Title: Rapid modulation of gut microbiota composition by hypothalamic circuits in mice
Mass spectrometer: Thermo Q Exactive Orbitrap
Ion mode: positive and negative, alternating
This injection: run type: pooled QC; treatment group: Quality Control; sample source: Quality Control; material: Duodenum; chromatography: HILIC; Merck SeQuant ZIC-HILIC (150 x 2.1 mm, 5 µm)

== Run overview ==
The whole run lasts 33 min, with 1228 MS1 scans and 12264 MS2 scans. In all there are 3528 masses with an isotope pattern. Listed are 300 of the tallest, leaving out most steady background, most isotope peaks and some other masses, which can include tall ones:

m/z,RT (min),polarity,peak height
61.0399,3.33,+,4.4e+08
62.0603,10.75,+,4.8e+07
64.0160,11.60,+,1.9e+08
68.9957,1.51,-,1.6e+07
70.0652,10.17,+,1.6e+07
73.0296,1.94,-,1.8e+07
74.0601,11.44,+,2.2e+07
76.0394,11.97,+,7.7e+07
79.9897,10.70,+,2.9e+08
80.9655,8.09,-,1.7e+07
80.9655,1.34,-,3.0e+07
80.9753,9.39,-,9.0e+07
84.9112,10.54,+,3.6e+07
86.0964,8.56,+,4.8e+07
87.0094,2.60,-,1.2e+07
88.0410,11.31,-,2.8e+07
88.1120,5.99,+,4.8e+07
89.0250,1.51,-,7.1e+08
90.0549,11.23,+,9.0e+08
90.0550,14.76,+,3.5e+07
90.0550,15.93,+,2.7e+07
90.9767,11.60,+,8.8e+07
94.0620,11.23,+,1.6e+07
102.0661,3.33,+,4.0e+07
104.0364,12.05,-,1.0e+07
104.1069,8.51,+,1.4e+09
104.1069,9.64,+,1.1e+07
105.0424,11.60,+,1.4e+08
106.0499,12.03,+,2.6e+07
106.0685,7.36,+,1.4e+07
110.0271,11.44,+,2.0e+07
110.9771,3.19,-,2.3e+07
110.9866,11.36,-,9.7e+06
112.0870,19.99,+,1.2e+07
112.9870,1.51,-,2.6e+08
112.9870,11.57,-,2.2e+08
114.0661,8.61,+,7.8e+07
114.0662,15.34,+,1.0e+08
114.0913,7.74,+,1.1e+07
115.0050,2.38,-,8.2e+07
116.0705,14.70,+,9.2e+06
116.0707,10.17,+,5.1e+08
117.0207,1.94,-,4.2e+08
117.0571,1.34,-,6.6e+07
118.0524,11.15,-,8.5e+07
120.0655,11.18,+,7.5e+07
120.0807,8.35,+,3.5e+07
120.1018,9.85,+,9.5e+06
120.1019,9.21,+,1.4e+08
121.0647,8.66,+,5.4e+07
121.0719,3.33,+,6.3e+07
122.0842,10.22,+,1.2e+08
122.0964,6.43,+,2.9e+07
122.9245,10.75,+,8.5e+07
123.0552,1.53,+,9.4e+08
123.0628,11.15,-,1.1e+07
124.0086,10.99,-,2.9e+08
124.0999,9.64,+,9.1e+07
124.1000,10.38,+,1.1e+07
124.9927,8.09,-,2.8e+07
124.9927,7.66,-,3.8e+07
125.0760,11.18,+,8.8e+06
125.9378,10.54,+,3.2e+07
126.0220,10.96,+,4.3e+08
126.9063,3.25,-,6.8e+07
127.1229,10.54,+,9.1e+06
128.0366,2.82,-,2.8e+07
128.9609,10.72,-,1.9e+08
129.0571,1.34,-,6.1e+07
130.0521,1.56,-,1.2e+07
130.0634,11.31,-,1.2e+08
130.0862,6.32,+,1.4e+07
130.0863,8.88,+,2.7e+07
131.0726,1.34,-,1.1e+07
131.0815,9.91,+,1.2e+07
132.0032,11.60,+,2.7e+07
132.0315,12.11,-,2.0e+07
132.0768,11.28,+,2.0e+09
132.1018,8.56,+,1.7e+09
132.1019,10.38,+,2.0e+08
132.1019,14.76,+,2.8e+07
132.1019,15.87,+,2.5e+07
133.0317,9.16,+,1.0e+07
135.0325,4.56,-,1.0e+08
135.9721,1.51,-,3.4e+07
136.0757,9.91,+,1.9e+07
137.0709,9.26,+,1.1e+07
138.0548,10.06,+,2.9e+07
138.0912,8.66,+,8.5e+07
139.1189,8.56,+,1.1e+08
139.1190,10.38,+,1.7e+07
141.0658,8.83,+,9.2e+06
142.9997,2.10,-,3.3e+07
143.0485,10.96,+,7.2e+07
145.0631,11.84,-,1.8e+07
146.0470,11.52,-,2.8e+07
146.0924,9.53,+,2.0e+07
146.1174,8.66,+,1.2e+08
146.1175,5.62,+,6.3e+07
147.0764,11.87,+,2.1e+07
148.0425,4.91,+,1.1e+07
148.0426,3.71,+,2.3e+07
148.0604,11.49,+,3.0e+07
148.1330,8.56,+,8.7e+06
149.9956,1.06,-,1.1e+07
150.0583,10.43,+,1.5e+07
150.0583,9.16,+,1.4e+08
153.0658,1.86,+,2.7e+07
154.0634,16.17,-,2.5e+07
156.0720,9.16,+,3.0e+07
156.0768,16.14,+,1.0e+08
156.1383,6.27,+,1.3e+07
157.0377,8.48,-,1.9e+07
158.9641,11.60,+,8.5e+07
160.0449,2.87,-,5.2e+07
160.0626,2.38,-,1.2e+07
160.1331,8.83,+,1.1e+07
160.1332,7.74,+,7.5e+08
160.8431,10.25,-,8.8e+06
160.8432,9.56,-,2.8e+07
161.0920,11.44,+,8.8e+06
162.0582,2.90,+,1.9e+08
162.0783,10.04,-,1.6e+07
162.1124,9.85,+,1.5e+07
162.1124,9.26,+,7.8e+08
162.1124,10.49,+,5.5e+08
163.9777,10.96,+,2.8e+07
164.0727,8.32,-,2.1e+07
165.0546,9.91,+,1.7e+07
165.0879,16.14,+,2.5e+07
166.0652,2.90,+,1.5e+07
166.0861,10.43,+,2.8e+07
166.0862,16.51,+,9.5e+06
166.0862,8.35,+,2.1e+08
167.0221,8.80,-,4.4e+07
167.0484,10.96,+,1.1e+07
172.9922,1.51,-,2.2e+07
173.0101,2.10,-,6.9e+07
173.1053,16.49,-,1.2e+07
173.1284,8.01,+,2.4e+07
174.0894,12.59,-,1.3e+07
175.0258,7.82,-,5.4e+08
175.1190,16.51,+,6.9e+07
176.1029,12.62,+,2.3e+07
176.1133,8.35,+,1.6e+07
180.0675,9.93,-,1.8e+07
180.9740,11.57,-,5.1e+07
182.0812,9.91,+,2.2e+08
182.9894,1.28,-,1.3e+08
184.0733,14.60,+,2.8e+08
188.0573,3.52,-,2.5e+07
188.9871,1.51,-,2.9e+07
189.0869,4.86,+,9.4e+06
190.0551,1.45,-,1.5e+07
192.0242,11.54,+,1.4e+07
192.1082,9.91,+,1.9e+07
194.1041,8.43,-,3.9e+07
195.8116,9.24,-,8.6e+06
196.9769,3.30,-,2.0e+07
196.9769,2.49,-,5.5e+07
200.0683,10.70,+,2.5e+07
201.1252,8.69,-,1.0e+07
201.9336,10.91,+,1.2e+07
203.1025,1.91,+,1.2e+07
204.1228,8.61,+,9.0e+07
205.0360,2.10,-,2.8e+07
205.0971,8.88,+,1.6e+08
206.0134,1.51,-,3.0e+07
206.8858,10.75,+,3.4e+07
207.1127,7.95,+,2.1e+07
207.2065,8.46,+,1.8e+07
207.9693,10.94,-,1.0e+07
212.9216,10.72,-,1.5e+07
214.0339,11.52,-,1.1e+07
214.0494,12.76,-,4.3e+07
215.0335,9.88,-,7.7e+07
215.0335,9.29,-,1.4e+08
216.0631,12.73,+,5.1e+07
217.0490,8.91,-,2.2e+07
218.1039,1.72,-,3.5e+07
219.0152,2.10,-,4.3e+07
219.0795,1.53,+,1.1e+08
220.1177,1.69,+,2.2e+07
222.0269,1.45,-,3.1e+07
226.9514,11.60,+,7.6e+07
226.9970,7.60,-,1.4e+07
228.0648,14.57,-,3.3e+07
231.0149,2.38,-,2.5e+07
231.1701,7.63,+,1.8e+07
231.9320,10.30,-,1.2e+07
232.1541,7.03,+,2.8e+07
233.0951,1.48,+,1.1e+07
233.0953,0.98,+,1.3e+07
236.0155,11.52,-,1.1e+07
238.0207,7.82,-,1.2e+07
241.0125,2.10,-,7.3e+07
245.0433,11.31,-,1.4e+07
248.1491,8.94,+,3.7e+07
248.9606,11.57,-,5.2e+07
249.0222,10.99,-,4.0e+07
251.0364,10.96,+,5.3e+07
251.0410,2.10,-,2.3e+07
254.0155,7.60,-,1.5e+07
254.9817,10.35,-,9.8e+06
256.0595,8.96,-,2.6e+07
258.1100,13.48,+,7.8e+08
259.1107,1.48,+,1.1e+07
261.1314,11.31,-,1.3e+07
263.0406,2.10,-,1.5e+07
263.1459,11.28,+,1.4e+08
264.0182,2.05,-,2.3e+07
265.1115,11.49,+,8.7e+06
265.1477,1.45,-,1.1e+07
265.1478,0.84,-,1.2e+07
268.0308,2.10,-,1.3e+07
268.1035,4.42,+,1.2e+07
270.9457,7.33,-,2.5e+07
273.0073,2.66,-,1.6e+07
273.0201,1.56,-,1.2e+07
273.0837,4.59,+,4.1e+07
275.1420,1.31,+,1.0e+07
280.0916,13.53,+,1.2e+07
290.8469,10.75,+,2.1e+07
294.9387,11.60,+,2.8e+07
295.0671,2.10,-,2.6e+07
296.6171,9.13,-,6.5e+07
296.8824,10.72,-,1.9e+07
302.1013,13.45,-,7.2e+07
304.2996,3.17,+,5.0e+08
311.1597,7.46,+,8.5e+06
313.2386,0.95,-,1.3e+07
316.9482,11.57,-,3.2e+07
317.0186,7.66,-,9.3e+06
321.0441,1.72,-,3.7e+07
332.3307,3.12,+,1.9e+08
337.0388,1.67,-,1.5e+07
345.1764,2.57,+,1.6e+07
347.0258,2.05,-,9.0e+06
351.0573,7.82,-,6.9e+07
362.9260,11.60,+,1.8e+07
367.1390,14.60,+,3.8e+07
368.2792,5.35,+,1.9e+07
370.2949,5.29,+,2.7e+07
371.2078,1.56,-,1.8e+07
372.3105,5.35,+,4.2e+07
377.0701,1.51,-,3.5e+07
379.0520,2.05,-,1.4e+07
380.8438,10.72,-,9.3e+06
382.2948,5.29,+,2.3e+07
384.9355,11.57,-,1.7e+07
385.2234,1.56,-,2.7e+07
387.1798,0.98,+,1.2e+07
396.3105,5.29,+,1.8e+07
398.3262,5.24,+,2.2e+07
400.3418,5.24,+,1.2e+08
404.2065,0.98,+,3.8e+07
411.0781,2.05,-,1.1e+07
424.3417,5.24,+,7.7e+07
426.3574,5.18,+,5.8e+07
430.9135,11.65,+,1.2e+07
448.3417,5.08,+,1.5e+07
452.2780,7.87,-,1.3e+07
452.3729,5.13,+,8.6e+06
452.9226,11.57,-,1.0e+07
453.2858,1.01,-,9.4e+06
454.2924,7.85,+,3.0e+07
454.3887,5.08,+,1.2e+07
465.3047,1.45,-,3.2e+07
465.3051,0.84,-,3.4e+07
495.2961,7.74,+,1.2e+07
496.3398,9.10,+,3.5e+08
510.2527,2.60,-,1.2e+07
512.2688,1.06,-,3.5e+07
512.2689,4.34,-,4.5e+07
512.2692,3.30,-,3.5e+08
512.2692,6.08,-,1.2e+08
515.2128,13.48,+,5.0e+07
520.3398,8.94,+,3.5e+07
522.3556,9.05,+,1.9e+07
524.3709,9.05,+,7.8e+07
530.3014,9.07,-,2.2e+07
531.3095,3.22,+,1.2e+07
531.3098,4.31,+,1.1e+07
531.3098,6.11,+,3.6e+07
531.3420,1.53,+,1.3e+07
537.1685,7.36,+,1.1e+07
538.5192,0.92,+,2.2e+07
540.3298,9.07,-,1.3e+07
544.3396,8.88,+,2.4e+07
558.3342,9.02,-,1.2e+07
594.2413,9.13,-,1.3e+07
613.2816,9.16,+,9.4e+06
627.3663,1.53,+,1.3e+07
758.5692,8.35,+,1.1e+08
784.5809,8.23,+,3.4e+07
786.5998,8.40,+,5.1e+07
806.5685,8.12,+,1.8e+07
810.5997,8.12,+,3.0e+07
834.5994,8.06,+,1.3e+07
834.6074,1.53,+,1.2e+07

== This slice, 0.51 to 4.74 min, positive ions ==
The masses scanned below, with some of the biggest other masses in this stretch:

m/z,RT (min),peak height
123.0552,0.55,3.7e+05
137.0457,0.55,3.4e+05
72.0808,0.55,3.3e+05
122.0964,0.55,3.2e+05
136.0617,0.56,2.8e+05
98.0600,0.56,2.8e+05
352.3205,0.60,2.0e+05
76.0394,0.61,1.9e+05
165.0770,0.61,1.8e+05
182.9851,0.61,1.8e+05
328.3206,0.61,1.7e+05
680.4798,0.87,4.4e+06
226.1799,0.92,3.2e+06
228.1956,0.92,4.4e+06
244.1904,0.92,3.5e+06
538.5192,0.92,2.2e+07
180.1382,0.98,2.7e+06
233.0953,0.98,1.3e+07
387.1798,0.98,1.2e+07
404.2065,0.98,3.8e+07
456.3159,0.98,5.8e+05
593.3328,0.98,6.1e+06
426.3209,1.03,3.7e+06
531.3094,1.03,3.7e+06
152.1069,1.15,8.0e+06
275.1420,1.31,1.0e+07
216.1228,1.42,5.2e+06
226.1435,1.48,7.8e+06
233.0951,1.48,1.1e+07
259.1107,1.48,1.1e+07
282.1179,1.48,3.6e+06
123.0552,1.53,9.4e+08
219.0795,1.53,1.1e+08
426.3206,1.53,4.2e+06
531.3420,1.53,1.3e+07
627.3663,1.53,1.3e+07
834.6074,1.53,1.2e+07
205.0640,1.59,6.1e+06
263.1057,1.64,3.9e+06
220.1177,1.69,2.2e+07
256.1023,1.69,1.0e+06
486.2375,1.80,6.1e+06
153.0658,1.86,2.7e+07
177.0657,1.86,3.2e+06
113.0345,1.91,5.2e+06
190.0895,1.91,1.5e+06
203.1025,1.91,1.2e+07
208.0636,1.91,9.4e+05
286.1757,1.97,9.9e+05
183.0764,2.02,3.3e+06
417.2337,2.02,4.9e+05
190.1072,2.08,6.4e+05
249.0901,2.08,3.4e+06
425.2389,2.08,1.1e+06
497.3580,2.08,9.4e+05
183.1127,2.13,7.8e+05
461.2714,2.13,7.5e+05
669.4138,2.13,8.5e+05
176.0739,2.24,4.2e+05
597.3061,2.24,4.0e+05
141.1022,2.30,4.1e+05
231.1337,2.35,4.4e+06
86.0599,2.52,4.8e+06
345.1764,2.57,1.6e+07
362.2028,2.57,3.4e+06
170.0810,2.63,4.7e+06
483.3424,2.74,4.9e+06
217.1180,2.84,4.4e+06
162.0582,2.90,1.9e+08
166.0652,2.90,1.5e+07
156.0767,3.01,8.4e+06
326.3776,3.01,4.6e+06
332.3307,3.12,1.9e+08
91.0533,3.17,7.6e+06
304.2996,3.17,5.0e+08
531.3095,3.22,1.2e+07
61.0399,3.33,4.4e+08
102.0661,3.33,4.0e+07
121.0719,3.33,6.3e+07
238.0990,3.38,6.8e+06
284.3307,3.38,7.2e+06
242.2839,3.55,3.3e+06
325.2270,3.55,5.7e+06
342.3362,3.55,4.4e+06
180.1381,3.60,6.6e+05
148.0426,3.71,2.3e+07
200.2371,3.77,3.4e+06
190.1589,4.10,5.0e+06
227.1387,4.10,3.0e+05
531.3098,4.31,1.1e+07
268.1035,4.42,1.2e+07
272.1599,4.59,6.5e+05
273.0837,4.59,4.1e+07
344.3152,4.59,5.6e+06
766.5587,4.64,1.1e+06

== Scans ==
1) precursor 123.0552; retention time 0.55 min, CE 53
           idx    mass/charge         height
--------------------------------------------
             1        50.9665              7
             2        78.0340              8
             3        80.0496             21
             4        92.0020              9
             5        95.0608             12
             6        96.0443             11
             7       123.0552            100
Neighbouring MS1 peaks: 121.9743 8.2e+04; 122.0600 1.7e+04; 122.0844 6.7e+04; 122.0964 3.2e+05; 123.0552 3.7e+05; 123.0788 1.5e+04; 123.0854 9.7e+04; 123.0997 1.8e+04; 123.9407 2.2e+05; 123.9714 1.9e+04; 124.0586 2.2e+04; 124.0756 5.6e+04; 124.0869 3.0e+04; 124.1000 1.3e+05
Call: [M+H]+ of C6H6N2O; probably Nicotinamide, NC(=O)c1cccnc1 or a near isomer.
Possible structures for C6H6N2O [M+H]+ (probability): Nicotinamide, NC(=O)c1cccnc1 (0.42); something else (0.58)
Annotated peaks: 123.0552: C6H7N2O+ precursor; 96.0443: C5H6NO+ (HCN lost); 95.0608: C5H7N2+ (CO lost); 80.0496: C5H6N+ (HNCO lost); 78.0340: C5H4N+ (CH3NO lost)

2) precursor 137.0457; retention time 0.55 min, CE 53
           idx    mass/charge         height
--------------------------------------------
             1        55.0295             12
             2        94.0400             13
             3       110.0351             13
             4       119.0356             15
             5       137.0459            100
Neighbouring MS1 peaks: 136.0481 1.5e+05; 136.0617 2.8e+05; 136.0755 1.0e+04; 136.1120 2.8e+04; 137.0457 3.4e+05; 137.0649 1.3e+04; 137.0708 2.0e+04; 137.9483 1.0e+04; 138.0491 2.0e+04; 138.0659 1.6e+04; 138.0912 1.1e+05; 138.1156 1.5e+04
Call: Ion C5H5N4O+, likely [M+H]+ of C5H4N4O; structure open.
Possible structures for C5H4N4O [M+H]+ (probability): Hypoxanthine, Oc1ncnc2nc[nH]c12 (0.38); Allopurinol, Oc1ncnc2n[nH]cc12 (0.06); something else (0.56)
Annotated peaks: 137.0459: C5H5N4O+ precursor; 119.0356: C5H3N4+ (H2O lost); 110.0351: C4H4N3O+ (HCN lost); 94.0400: C4H4N3+ (HNCO lost); 55.0295: C2H3N2+ (C3H2N2O lost)

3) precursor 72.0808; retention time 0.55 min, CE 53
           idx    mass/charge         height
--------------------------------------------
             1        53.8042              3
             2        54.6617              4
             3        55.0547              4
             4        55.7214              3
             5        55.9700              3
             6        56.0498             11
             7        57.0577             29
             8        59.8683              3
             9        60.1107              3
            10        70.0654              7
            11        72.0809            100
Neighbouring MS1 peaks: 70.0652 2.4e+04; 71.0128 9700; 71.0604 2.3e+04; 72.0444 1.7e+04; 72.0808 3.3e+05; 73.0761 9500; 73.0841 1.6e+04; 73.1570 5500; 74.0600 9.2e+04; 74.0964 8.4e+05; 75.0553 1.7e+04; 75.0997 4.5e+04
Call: Composition C4H10N+; not identified further. Possibly formed in the source.
Annotated peaks: 72.0809: C4H10N+ precursor; 56.0498: C3H6N+ (CH4 lost); 55.0547: C4H7+ (NH3 lost)

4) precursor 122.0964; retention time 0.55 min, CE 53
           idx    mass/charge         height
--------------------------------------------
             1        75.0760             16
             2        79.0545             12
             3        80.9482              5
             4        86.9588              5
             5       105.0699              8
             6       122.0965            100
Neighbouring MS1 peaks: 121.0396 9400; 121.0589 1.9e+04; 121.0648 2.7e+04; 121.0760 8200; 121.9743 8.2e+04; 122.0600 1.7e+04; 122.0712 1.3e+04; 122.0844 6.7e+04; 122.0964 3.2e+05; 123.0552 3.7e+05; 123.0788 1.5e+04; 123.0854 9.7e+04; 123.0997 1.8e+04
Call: Composition C8H12N+; not identified further.

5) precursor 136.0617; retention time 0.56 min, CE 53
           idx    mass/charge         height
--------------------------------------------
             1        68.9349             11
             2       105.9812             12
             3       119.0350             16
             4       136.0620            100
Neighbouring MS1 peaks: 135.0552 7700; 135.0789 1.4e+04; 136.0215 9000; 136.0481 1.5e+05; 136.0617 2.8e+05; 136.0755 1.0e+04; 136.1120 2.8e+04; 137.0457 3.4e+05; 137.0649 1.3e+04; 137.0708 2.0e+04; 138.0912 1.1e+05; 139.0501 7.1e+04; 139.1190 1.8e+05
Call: Composition C5H6N5+; not identified further.

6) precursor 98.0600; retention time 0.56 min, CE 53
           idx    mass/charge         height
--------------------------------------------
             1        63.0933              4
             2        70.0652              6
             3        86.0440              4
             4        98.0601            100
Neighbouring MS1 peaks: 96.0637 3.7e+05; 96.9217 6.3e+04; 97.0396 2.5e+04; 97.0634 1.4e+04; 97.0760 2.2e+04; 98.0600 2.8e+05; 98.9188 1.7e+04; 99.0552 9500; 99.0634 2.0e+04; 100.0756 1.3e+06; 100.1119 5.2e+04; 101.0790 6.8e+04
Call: Composition C5H8NO+; not identified further.

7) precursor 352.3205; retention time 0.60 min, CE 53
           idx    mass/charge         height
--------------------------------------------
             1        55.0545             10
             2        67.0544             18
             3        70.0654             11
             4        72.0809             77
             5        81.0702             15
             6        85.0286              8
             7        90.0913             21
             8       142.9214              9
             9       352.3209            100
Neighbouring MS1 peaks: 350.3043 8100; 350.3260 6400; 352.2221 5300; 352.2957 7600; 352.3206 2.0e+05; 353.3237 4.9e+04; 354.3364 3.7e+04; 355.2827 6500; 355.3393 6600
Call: Tentatively 2-(dimethylamino)ethyl (9Z,12Z)-octadeca-9,12-dienoate, CCCCCC=CCC=CCCCCCCCC(=O)OCCN(C)C or a related isomer (C22H41NO2, [M+H]+). Class: Fatty Acyls.
Annotated peaks: 352.3209: C22H42NO2+ precursor; 90.0913: C4H12NO+; 85.0286: C4H5O2+; 81.0702: C6H9+; 72.0809: C4H10N+; 70.0654: C4H8N+; 67.0544: C5H7+; 55.0545: C4H7+

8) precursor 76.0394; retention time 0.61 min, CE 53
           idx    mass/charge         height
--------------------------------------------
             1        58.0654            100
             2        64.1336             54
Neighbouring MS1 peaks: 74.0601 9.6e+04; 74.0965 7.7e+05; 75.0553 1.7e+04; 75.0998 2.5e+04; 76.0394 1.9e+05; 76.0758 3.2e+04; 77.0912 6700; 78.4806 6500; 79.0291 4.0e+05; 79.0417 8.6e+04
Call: Best ion formula, uncertain: C2H6NO2+. A better scan would help confirm this. Some main peaks are unassigned, so the spectrum may be mixed.

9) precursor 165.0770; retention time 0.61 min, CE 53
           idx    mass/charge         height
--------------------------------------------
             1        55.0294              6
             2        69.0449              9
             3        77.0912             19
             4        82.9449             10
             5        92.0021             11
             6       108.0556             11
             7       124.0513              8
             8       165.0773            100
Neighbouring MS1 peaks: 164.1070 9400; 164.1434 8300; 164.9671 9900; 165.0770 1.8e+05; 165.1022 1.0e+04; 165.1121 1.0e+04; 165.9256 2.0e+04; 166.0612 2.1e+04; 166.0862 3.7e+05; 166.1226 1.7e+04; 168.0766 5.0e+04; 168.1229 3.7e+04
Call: Composition C7H9N4O+; not identified further. A better scan would help confirm this.

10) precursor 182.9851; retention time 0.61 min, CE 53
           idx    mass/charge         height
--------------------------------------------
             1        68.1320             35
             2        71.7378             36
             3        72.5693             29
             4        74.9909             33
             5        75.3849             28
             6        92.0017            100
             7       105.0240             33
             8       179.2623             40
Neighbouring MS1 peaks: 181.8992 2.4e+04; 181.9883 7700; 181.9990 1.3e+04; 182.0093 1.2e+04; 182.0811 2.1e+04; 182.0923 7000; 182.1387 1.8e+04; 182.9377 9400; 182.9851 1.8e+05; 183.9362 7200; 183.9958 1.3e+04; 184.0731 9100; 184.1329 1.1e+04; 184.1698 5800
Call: Likely inorganic or metal-containing ion. A better scan would help confirm this.

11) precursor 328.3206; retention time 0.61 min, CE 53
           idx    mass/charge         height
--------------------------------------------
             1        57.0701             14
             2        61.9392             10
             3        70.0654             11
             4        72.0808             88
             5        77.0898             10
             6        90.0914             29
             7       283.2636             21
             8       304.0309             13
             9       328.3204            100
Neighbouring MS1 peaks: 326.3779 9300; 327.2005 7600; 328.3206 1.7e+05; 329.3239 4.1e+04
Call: Ion C20H42NO2+, likely [M+H]+ of C20H41NO2; structure open.
Possible structures for C20H41NO2 [M+H]+ (probability): 2-(dimethylamino)ethyl hexadecanoate, CCCCCCCCCCCCCCCC(=O)OCCN(C)C (0.16); 1-(dimethylamino)ethyl hexadecanoate, CCCCCCCCCCCCCCCC(=O)OC(C)N(C)C (0.09); something else (0.75)
Annotated peaks: 328.3204: C20H42NO2+ precursor; 283.2636: C18H35O2+ (C2H7N lost); 90.0914: C4H12NO+; 72.0808: C4H10N+; 70.0654: C4H8N+; 57.0701: C4H9+

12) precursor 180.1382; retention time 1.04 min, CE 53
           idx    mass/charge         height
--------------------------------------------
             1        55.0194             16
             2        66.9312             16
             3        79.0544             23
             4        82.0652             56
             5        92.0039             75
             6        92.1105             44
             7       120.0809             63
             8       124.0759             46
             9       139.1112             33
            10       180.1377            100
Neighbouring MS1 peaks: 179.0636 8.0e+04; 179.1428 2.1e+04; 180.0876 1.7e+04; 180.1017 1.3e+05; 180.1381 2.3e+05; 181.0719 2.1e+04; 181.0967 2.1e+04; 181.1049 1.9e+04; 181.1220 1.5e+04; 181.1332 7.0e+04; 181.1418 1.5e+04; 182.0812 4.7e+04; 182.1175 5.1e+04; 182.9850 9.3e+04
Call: Composition C11H18NO+; not identified further.
Annotated peaks: 180.1377: C11H18NO+ precursor; 139.1112: C9H15O+ (C2H3N lost); 124.0759: C7H10NO+ (C4H8 lost); 120.0809: C8H10N+ (C3H8O lost); 82.0652: C5H8N+ (C6H10O lost); 79.0544: C6H7+

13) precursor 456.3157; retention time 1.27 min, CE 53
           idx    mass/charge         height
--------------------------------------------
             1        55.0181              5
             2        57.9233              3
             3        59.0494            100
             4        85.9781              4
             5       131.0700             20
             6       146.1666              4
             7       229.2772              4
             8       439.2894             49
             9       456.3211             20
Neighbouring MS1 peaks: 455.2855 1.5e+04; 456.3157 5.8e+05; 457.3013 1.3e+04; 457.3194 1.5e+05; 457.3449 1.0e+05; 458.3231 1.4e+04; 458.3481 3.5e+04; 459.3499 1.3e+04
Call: Best ion formula, uncertain: C21H46NO9+.
Possible structures for C21H42O9 [M+NH4]+ (probability): CC(O)COC(C)COC(C)COC(C)COC(C)COC(C)COCCC(=O)O (0.07); CCCCOCCOCCOCCOCCOCCOCCOCCC(=O)OCC (0.04); something else (0.89)
Annotated peaks: 456.3211: C21H46NO9+ precursor; 439.2894: C21H43O9+ (NH3 lost); 131.0700: C6H11O3+; 59.0494: C3H7O+; 55.0181: C3H3O+

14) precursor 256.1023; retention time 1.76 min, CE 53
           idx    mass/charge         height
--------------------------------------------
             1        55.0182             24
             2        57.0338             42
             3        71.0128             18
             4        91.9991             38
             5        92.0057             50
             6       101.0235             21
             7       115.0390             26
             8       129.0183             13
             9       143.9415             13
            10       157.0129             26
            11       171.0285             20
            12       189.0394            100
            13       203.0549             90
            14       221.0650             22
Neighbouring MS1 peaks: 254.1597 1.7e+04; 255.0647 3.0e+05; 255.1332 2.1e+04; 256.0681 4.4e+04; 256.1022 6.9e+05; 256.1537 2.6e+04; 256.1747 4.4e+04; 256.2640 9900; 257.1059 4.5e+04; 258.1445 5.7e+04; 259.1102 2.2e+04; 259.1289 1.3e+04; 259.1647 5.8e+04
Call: Ion C8H18NO8+, likely [M+NH4]+ of C8H14O8; structure open.
Annotated peaks: 221.0650: C8H13O7+ (H2O + NH3 lost); 203.0549: C8H11O6+ (2 H2O + NH3 lost); 189.0394: C7H9O6+; 171.0285: C7H7O5+; 157.0129: C6H5O5+; 129.0183: C5H5O4+; 115.0390: C5H7O3+; 101.0235: C4H5O3+; 71.0128: C3H3O2+; 57.0338: C3H5O+; 55.0182: C3H3O+

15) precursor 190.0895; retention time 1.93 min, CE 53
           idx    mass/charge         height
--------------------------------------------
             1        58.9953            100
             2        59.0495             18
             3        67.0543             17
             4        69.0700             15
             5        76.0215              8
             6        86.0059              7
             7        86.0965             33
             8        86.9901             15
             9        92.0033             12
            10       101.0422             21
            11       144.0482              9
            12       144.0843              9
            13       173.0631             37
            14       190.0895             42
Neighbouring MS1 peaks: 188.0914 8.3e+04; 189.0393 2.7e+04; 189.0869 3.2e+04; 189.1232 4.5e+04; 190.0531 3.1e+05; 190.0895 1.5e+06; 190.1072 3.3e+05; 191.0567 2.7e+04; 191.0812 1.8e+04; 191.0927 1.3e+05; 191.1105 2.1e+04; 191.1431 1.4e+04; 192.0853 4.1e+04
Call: Ion C8H16NO2S+, likely [M+H]+ of C8H15NO2S; structure open.
Possible structures for C8H15NO2S [M+H]+ (probability): 2-(2-methylpropyl)-1,3-thiazolidine-4-carboxylic acid, CC(C)CC1NC(C(=O)O)CS1 (0.35); 2-butyl-1,3-thiazolidine-4-carboxylic acid, CCCCC1NC(C(=O)O)CS1 (0.17); 2-butan-2-yl-1,3-thiazolidine-4-carboxylic acid, CCC(C)C1NC(C(=O)O)CS1 (0.03); something else (0.45)
Annotated peaks: 190.0895: C8H16NO2S+ precursor; 173.0631: C8H13O2S+ (NH3 lost); 144.0843: C7H14NS+ (CH2O2 lost); 144.0482: C6H10NOS+ (C2H6O lost); 101.0422: C5H9S+ (C3H7NO2 lost); 86.9901: C3H3OS+; 86.0965: C5H12N+; 86.0059: C3H4NS+; 76.0215: C2H6NS+; 69.0700: C5H9+; 67.0543: C5H7+; 59.0495: C3H7O+; 58.9953: C2H3S+

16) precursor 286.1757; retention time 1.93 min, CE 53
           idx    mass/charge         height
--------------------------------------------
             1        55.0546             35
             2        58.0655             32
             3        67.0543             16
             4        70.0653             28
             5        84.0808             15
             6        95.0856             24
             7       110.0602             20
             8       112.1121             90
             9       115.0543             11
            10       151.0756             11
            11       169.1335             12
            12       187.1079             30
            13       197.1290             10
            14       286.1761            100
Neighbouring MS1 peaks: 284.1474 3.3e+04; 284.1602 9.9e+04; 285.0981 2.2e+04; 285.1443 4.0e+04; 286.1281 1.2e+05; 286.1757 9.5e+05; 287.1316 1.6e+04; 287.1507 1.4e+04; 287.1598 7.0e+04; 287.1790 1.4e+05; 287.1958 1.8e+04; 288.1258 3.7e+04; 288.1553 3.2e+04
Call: Best ion formula, uncertain: C13H24N3O4+. This ion alone may not settle the call.
Annotated peaks: 286.1761: C13H24N3O4+ precursor; 197.1290: C10H17N2O2+ (C3H7NO2 lost); 187.1079: C8H15N2O3+ (C5H9NO lost); 169.1335: C9H17N2O+; 151.0756: C9H11O2+; 115.0543: C9H7+; 112.1121: C7H14N+; 110.0602: C6H8NO+; 95.0856: C7H11+; 84.0808: C5H10N+; 70.0653: C4H8N+; 67.0543: C5H7+; 58.0655: C3H8N+; 55.0546: C4H7+

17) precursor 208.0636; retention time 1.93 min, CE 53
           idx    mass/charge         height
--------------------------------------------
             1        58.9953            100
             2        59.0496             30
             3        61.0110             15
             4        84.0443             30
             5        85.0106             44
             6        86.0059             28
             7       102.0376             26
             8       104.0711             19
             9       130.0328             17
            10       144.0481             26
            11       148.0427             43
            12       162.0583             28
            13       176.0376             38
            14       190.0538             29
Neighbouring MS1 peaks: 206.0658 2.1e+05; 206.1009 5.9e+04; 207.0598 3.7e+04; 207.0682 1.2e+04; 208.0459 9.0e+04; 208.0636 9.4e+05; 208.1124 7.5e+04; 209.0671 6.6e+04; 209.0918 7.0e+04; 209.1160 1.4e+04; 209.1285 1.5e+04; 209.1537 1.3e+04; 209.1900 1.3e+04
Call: Ion C7H14NO4S+, likely [M+H]+ of C7H13NO4S; structure open. Class: Carboxylic acids and derivatives.
Possible structures for C7H13NO4S [M+H]+ (probability): COC(C)C(=O)NC(CS)C(=O)O (in silico) (0.06); CC(CC(=O)O)NC(CS)C(=O)O (in silico) (0.05); something else (0.89)
Annotated peaks: 190.0538: C7H12NO3S+ (H2O lost); 176.0376: C6H10NO3S+ (CH4O lost); 162.0583: C6H12NO2S+ (CH2O2 lost); 148.0427: C5H10NO2S+ (C2H4O2 lost); 144.0481: C6H10NOS+ (CH2O2 + H2O lost); 130.0328: C5H8NOS+ (C2H6O3 lost); 104.0711: C4H10NO2+; 102.0376: C4H8NS+; 86.0059: C3H4NS+; 85.0106: C4H5S+; 84.0443: C4H6NO+; 61.0110: C2H5S+; 59.0496: C3H7O+; 58.9953: C2H3S+

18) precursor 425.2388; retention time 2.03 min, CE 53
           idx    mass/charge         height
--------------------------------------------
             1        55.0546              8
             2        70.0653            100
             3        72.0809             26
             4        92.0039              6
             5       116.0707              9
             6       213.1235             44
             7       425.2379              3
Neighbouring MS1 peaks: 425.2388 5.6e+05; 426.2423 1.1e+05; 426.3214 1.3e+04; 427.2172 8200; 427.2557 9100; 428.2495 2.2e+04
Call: Ion C20H33N4O6+, likely [M+H]+ of C20H32N4O6; structure open.
Possible structures for C20H32N4O6 [M+H]+ (probability): CC(=O)NC(C)C(=O)NC(C(=O)N1CCCC1C(=O)N1CCCC1C(=O)O)C(C)C (in silico) (0.17); something else (0.83)
Annotated peaks: 425.2379: C20H33N4O6+ precursor; 213.1235: C10H17N2O3+; 116.0707: C5H10NO2+; 72.0809: C4H10N+; 70.0653: C4H8N+; 55.0546: C4H7+

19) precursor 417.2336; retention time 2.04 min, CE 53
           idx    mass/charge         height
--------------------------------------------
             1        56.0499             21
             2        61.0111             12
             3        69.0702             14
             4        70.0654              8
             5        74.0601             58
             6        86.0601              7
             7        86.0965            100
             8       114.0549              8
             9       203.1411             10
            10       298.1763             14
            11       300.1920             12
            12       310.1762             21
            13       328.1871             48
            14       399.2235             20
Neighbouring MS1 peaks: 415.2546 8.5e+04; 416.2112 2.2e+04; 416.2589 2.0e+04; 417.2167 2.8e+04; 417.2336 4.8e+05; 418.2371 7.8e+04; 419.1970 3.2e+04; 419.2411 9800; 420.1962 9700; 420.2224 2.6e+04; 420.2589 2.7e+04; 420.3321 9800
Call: Ion C18H33N4O7+, likely [M+H]+ of C18H32N4O7; structure open.
Possible structures for C18H32N4O7 [M+H]+ (probability): CCC(C)C(NC(=O)C(NC(=O)C(C)NC(C)=O)C(C)O)C(=O)NC(C)C(=O)O (in silico) (0.17); something else (0.83)
Annotated peaks: 399.2235: C18H31N4O6+ (H2O lost); 328.1871: C15H26N3O5+ (C3H7NO2 lost); 310.1762: C15H24N3O4+; 300.1920: C14H26N3O4+; 298.1763: C14H24N3O4+; 203.1411: C12H17N3+•; 114.0549: C5H8NO2+; 86.0965: C5H12N+; 86.0601: C4H8NO+; 74.0601: C3H8NO+; 70.0654: C4H8N+; 69.0702: C5H9+; 56.0499: C3H6N+

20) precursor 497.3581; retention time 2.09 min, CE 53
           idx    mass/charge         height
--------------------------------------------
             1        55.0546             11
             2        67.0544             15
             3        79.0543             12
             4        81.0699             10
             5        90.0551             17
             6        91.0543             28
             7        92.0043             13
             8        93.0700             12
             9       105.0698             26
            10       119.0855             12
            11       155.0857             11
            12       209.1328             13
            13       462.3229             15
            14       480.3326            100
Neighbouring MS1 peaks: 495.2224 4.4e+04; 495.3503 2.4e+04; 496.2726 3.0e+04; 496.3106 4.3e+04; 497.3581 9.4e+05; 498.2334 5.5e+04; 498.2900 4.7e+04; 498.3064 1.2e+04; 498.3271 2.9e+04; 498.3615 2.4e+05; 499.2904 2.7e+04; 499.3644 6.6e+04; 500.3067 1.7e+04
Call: Ion C27H49N2O6+, likely [M+NH4]+ of C27H45NO6; structure open.
Annotated peaks: 480.3326: C27H46NO6+ (NH3 lost); 462.3229: C27H44NO5+ (H2O + NH3 lost); 209.1328: C16H17+; 155.0857: C12H11+; 119.0855: C9H11+; 105.0698: C8H9+; 93.0700: C7H9+; 91.0543: C7H7+; 90.0551: C3H8NO2+; 81.0699: C6H9+; 79.0543: C6H7+; 67.0544: C5H7+; 55.0546: C4H7+

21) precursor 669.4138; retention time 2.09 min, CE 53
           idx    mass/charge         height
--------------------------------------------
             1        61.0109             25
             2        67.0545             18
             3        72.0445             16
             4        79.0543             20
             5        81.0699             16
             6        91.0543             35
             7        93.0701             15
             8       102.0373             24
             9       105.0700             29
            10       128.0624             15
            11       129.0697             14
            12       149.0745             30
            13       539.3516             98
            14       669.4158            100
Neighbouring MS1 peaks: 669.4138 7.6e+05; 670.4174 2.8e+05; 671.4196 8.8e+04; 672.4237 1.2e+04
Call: Ion C35H61N2O8S+, likely [M+H]+ of C35H60N2O8S; structure open.
Possible structures for C35H60N2O8S [M+H]+ (probability): CC(CCC(=O)SCCNC(=O)CCNC(=O)C(O)C(C)(C)CO)C1CCC2C3C(O)CC4CC(O)CCC4(C)C3CC(O)C12C (in silico) (0.17); something else (0.83)
Annotated peaks: 669.4158: C35H61N2O8S+ precursor; 539.3516: C29H51N2O5S+; 149.0745: C5H13N2OS+; 129.0697: C10H9+; 128.0624: C10H8+•; 105.0700: C8H9+; 102.0373: C4H8NS+; 93.0701: C7H9+; 91.0543: C7H7+; 81.0699: C6H9+; 79.0543: C6H7+; 72.0445: C3H6NO+; 67.0545: C5H7+; 61.0109: C2H5S+

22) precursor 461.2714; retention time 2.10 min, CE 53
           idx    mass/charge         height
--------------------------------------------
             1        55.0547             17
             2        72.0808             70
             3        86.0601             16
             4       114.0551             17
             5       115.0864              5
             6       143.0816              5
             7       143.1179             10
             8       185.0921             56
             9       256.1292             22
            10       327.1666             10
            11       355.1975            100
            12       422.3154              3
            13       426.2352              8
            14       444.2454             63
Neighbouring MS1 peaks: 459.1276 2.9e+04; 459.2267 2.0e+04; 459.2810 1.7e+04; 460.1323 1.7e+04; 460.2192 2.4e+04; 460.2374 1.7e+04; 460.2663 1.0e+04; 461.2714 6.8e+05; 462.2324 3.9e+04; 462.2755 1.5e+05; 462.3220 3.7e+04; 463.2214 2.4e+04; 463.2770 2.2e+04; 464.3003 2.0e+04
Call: Ion C19H37N6O7+, likely [M+NH4]+ of C19H33N5O7; structure open.
Possible structures for C19H33N5O7 [M+NH4]+ (probability): CC(=O)NC(C)C(=O)NC(C)C(=O)NC(C)C(=O)NC(C(=O)NC(C)C(=O)O)C(C)C (in silico) (0.15); something else (0.85)
Annotated peaks: 444.2454: C19H34N5O7+ (NH3 lost); 426.2352: C19H32N5O6+ (H2O + NH3 lost); 355.1975: C16H27N4O5+; 327.1666: C14H23N4O5+; 256.1292: C11H18N3O4+; 185.0921: C8H13N2O3+; 143.1179: C7H15N2O+; 143.0816: C6H11N2O2+; 115.0864: C5H11N2O+; 114.0551: C5H8NO2+; 86.0601: C4H8NO+; 72.0808: C4H10N+; 55.0547: C4H7+

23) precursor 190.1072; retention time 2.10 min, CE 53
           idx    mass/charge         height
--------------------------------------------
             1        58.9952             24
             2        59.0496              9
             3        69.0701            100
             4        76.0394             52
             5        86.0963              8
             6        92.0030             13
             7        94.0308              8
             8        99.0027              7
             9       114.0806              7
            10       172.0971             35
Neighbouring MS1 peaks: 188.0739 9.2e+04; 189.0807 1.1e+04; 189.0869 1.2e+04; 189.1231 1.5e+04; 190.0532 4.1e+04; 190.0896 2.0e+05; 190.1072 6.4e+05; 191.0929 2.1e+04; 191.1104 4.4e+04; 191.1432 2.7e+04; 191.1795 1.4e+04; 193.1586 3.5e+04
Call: Composition C8H16NO4+; not identified further. Class: Carboxylic acids and derivatives.
Annotated peaks: 172.0971: C8H14NO3+ (H2O lost); 86.0963: C5H12N+; 76.0394: C2H6NO2+; 69.0701: C5H9+; 59.0496: C3H7O+

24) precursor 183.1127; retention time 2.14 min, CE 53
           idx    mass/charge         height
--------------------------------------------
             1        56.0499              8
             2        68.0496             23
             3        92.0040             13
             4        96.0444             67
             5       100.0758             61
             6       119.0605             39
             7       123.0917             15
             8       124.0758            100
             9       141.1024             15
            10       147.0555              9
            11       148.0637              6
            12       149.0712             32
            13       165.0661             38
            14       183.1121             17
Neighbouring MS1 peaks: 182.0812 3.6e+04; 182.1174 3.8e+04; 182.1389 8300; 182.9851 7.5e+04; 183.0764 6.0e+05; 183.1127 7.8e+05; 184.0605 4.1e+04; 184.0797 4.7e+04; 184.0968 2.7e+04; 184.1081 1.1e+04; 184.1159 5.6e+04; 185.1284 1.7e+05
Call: Composition C9H15N2O2+; not identified further.
Possible structures for C9H14N2O2 [M+H]+ (probability): CC(=O)NCCCN1CC=CC1=O (in silico) (0.08); CC#CC(=O)NCCCNC(C)=O (in silico) (0.03); something else (0.89)
Annotated peaks: 183.1121: C9H15N2O2+ precursor; 149.0712: C8H9N2O+; 141.1024: C7H13N2O+ (C2H2O lost); 124.0758: C7H10NO+ (C2H5NO lost); 123.0917: C7H11N2+ (C2H4O2 lost); 119.0605: C7H7N2+; 100.0758: C5H10NO+ (C4H5NO lost); 96.0444: C5H6NO+ (C4H9NO lost); 68.0496: C4H6N+; 56.0499: C3H6N+

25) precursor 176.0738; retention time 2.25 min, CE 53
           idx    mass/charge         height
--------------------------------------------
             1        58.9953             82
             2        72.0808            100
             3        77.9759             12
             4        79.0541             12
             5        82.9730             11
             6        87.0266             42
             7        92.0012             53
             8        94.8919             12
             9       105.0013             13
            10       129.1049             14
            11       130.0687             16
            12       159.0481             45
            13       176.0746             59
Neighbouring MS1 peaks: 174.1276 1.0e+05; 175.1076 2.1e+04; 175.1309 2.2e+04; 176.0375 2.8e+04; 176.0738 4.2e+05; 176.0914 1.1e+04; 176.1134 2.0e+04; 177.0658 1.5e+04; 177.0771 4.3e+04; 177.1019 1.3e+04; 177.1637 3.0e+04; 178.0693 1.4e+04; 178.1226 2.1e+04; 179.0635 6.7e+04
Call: Ion C7H14NO2S+, likely [M+H]+ of C7H13NO2S; structure open.
Possible structures for C7H13NO2S [M+H]+ (probability): 2-propyl-1,3-thiazolidine-4-carboxylic acid, CCCC1NC(C(=O)O)CS1 (0.09); 2-propan-2-yl-1,3-thiazolidine-4-carboxylic acid, CC(C)C1NC(C(=O)O)CS1 (0.07); something else (0.84)
Annotated peaks: 176.0746: C7H14NO2S+ precursor; 159.0481: C7H11O2S+ (NH3 lost); 130.0687: C6H12NS+ (CH2O2 lost); 105.0013: C3H5O2S+ (C4H9N lost); 87.0266: C4H7S+ (C3H7NO2 lost); 79.0541: C6H7+; 72.0808: C4H10N+; 58.9953: C2H3S+

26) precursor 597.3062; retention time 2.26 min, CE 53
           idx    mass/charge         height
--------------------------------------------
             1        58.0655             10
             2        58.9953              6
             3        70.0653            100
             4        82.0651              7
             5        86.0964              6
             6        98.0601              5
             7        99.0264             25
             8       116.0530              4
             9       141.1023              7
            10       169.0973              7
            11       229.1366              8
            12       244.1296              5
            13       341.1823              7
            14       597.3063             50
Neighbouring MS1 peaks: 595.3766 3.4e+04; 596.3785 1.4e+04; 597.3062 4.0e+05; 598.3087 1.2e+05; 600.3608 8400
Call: Low-mass fragments fit 169.0973 C8H13N2O2+, 141.1023 C7H13N2O+, 98.0601 C5H8NO+, 86.0964 C5H12N+, 82.0651 C5H8N+, 70.0653 C4H8N+, 58.0655 C3H8N+. Commonly read as 70.0653 (proline immonium), though other structures fit. Ranked ion formulas (unconfirmed): C33H43F2N4O2S+, score 0.15; C27H45N6O7S+, score 0.12. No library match.

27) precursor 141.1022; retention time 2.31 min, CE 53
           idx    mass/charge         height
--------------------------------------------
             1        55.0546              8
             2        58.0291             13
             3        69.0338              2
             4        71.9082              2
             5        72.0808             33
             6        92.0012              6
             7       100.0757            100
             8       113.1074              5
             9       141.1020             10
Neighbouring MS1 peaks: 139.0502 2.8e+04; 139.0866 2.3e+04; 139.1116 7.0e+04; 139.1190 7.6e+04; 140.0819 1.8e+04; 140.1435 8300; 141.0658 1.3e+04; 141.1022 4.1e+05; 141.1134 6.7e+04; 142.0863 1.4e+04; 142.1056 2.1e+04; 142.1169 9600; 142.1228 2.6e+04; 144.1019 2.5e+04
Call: Composition C7H13N2O+; not identified further.
Annotated peaks: 141.1020: C7H13N2O+ precursor; 113.1074: C6H13N2+ (CO lost); 100.0757: C5H10NO+ (C2H3N lost); 72.0808: C4H10N+ (C3H3NO lost); 58.0291: C2H4NO+ (C5H9N lost); 55.0546: C4H7+ (C3H6N2O lost)

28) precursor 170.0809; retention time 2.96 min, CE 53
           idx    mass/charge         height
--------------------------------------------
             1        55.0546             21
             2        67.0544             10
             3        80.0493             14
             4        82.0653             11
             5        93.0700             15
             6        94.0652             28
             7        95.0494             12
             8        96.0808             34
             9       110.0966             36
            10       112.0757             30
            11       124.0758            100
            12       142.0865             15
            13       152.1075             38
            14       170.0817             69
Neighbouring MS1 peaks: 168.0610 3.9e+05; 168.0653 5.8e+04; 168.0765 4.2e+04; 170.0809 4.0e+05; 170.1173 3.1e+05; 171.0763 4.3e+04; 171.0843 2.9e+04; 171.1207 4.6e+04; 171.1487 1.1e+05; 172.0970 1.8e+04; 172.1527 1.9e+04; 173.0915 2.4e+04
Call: Best ion formula, uncertain: C8H12NO3+.
Annotated peaks: 170.0817: C8H12NO3+ precursor; 142.0865: C7H12NO2+ (CO lost); 124.0758: C7H10NO+ (CH2O2 lost); 112.0757: C6H10NO+ (C2H2O2 lost); 96.0808: C6H10N+ (C2H2O3 lost); 95.0494: C6H7O+ (C2H5NO2 lost); 94.0652: C6H8N+ (C2H4O3 lost); 93.0700: C7H9+ (CH3NO3 lost); 82.0653: C5H8N+ (C3H4O3 lost); 80.0493: C5H6N+ (C3H6O3 lost); 67.0544: C5H7+; 55.0546: C4H7+

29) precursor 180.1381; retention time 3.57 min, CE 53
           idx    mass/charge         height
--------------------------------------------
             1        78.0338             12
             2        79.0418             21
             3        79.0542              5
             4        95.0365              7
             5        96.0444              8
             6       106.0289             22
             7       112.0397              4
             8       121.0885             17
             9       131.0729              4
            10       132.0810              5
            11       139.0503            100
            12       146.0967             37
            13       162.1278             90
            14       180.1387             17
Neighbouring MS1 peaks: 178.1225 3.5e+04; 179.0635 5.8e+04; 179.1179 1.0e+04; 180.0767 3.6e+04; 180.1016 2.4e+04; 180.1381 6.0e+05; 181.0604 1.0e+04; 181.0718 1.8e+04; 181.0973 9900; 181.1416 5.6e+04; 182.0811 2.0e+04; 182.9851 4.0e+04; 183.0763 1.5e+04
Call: Composition C11H18NO+; not identified further.
Annotated peaks: 180.1387: C11H18NO+ precursor; 162.1278: C11H16N+ (H2O lost); 146.0967: C10H12N+; 132.0810: C9H10N+; 121.0885: C8H11N+•; 96.0444: C5H6NO+ (C6H12 lost); 79.0542: C6H7+; 79.0418: C5H5N+•; 78.0338: C5H4N+

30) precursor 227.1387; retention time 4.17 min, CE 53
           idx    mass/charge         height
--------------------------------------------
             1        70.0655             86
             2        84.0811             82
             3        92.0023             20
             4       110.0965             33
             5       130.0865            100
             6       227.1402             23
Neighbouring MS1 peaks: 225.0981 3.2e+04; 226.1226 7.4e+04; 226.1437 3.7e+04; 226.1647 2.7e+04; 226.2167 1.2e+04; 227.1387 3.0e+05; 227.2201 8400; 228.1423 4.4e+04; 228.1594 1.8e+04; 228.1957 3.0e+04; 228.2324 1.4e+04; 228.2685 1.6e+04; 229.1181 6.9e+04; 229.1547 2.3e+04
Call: Ion C11H19N2O3+, likely [M+H]+ of C11H18N2O3; structure open.
Annotated peaks: 227.1402: C11H19N2O3+ precursor; 130.0865: C6H12NO2+ (C5H7NO lost); 110.0965: C7H12N+; 84.0811: C5H10N+; 70.0655: C4H8N+

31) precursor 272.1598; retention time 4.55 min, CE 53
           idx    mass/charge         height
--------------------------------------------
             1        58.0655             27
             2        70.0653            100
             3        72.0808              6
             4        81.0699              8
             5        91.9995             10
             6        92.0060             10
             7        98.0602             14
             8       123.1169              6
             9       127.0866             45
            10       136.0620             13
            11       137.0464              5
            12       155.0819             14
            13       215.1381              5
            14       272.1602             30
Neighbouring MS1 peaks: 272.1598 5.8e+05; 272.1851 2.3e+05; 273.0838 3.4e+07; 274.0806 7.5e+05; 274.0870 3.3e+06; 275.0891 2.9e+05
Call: Tentatively Gly-Pro-Val, CC(C)C(NC(=O)C1CCCN1C(=O)CN)C(=O)O or a related isomer (C12H21N3O4, [M+H]+).
Annotated peaks: 272.1602: C12H22N3O4+ precursor; 155.0819: C7H11N2O2+; 127.0866: C6H11N2O+; 123.1169: C9H15+; 98.0602: C5H8NO+; 81.0699: C6H9+; 72.0808: C4H10N+; 70.0653: C4H8N+; 58.0655: C3H8N+

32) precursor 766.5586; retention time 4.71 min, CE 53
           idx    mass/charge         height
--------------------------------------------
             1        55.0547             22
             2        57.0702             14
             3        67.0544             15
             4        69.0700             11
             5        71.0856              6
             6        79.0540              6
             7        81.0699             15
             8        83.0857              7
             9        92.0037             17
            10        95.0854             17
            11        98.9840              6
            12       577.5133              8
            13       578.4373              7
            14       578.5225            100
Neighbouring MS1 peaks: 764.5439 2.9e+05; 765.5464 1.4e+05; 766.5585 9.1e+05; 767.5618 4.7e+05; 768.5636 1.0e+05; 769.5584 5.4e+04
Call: Composition C40H81NO10P+; not identified further. A better scan would help confirm this.

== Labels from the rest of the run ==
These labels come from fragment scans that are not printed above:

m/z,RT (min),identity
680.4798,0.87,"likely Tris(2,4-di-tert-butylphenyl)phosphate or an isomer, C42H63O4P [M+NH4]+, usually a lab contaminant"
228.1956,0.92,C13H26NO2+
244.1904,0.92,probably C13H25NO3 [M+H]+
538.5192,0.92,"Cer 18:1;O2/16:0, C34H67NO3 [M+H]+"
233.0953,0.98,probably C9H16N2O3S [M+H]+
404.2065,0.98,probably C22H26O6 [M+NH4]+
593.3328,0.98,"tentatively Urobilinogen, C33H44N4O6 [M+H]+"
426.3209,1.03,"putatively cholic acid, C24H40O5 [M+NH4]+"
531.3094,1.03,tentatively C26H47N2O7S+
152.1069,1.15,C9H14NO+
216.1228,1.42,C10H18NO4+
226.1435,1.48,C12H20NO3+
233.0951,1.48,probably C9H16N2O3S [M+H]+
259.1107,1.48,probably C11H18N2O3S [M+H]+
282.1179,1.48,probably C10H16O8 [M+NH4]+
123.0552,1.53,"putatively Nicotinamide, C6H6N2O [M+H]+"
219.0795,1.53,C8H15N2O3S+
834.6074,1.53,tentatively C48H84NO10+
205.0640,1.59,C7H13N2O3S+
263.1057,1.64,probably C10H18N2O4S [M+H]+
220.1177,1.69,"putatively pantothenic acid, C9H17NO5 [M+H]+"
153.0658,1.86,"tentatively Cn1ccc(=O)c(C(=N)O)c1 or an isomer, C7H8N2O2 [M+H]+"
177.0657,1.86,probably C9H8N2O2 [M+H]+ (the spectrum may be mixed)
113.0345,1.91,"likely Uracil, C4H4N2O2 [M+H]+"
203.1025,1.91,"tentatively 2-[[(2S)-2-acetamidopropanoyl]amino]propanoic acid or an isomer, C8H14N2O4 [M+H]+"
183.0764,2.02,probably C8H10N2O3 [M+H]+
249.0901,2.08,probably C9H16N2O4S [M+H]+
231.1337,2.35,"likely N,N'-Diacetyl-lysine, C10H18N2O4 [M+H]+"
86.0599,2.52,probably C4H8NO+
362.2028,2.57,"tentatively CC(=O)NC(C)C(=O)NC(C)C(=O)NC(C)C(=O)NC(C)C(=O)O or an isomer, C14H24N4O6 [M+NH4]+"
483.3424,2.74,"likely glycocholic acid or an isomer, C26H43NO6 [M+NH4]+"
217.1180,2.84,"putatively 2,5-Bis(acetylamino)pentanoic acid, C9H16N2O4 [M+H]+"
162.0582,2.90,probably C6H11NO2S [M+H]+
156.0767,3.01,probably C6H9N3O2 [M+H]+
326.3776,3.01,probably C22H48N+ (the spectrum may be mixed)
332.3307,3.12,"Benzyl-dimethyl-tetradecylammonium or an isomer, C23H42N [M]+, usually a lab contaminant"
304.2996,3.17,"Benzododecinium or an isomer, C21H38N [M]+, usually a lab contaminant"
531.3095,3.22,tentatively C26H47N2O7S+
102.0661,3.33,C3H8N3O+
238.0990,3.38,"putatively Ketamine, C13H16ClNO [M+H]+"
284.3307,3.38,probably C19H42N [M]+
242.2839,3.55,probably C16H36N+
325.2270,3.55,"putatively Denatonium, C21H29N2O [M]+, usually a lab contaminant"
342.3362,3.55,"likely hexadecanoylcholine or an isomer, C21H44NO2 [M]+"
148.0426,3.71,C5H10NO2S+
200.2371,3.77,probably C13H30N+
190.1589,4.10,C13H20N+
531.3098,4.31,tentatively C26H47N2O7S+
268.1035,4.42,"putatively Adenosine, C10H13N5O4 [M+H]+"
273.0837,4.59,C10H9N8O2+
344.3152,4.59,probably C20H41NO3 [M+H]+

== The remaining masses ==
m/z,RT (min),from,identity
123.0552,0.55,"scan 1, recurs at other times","likely Nicotinamide or an isomer, C6H6N2O [M+H]+ (perhaps background, or a peak's tail)"
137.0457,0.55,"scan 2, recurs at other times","probably C5H4N4O [M+H]+ (perhaps background, or a peak's tail)"
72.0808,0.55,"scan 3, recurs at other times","C4H10N+ (perhaps background, or a peak's tail)"
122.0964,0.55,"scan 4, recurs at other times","probably C8H12N+ (perhaps background, or a peak's tail)"
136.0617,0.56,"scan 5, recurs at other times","probably C5H6N5+ (perhaps background, or a peak's tail)"
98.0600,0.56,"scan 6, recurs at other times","probably C5H8NO+ (perhaps background, or a peak's tail)"
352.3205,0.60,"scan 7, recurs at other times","tentatively 2-(dimethylamino)ethyl (9Z,12Z)-octadeca-9,12-dienoate or an isomer, C22H41NO2 [M+H]+ (perhaps background, or a peak's tail)"
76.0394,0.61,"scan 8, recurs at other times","tentatively C2H6NO2+ (the spectrum may be mixed) (perhaps background, or a peak's tail)"
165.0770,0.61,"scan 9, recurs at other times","probably C7H9N4O+ (perhaps background, or a peak's tail)"
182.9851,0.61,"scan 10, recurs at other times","probably an inorganic or metal-containing ion (perhaps background, or a peak's tail)"
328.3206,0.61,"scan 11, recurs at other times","probably C20H41NO2 [M+H]+ (perhaps background, or a peak's tail)"
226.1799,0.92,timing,probably [M+H-H2O]+ of the molecule that gives 244.1904 (C13H25NO3)
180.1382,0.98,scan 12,C11H18NO+
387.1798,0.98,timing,probably [M+H]+ of the molecule that gives 404.2065 (C22H26O6)
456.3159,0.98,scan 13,tentatively C21H46NO9+
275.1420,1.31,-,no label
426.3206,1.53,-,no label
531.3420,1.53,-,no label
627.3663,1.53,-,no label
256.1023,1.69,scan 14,probably C8H14O8 [M+NH4]+
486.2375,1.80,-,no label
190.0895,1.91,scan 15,probably C8H15NO2S [M+H]+
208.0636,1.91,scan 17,probably C7H13NO4S [M+H]+
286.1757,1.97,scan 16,tentatively C13H24N3O4+
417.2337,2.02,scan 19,probably C18H32N4O7 [M+H]+
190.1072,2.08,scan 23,C8H16NO4+
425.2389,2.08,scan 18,probably C20H32N4O6 [M+H]+
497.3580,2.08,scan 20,probably C27H45NO6 [M+NH4]+
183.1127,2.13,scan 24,C9H15N2O2+
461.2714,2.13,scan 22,probably C19H33N5O7 [M+NH4]+
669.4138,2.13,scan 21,probably C35H60N2O8S [M+H]+
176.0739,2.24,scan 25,probably C7H13NO2S [M+H]+
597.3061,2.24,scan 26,no label
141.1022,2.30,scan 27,C7H13N2O+
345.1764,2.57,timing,probably [M+H]+ of the molecule that gives 362.2028 (C14H24N4O6)
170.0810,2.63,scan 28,tentatively C8H12NO3+
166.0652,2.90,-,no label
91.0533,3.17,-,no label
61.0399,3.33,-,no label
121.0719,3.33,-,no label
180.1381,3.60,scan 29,C11H18NO+
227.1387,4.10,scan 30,probably C11H18N2O3 [M+H]+
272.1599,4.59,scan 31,"tentatively Gly-Pro-Val or an isomer, C12H21N3O4 [M+H]+"
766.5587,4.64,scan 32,probably C40H81NO10P+

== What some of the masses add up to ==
- At 0.92 min, 2 masses probably come from one molecule, C13H25NO3: 244.1904 [M+H]+ and 226.1799 [M+H-H2O]+.
- At 0.98 min, 2 masses probably come from one molecule, C22H26O6: 404.2065 [M+NH4]+ and 387.1798 [M+H]+.
- At 2.57 min, 2 masses probably come from one molecule, tentatively CC(=O)NC(C)C(=O)NC(C)C(=O)NC(C)C(=O)NC(C)C(=O)O or an isomer (C14H24N4O6): 362.2028 [M+NH4]+ and 345.1764 [M+H]+.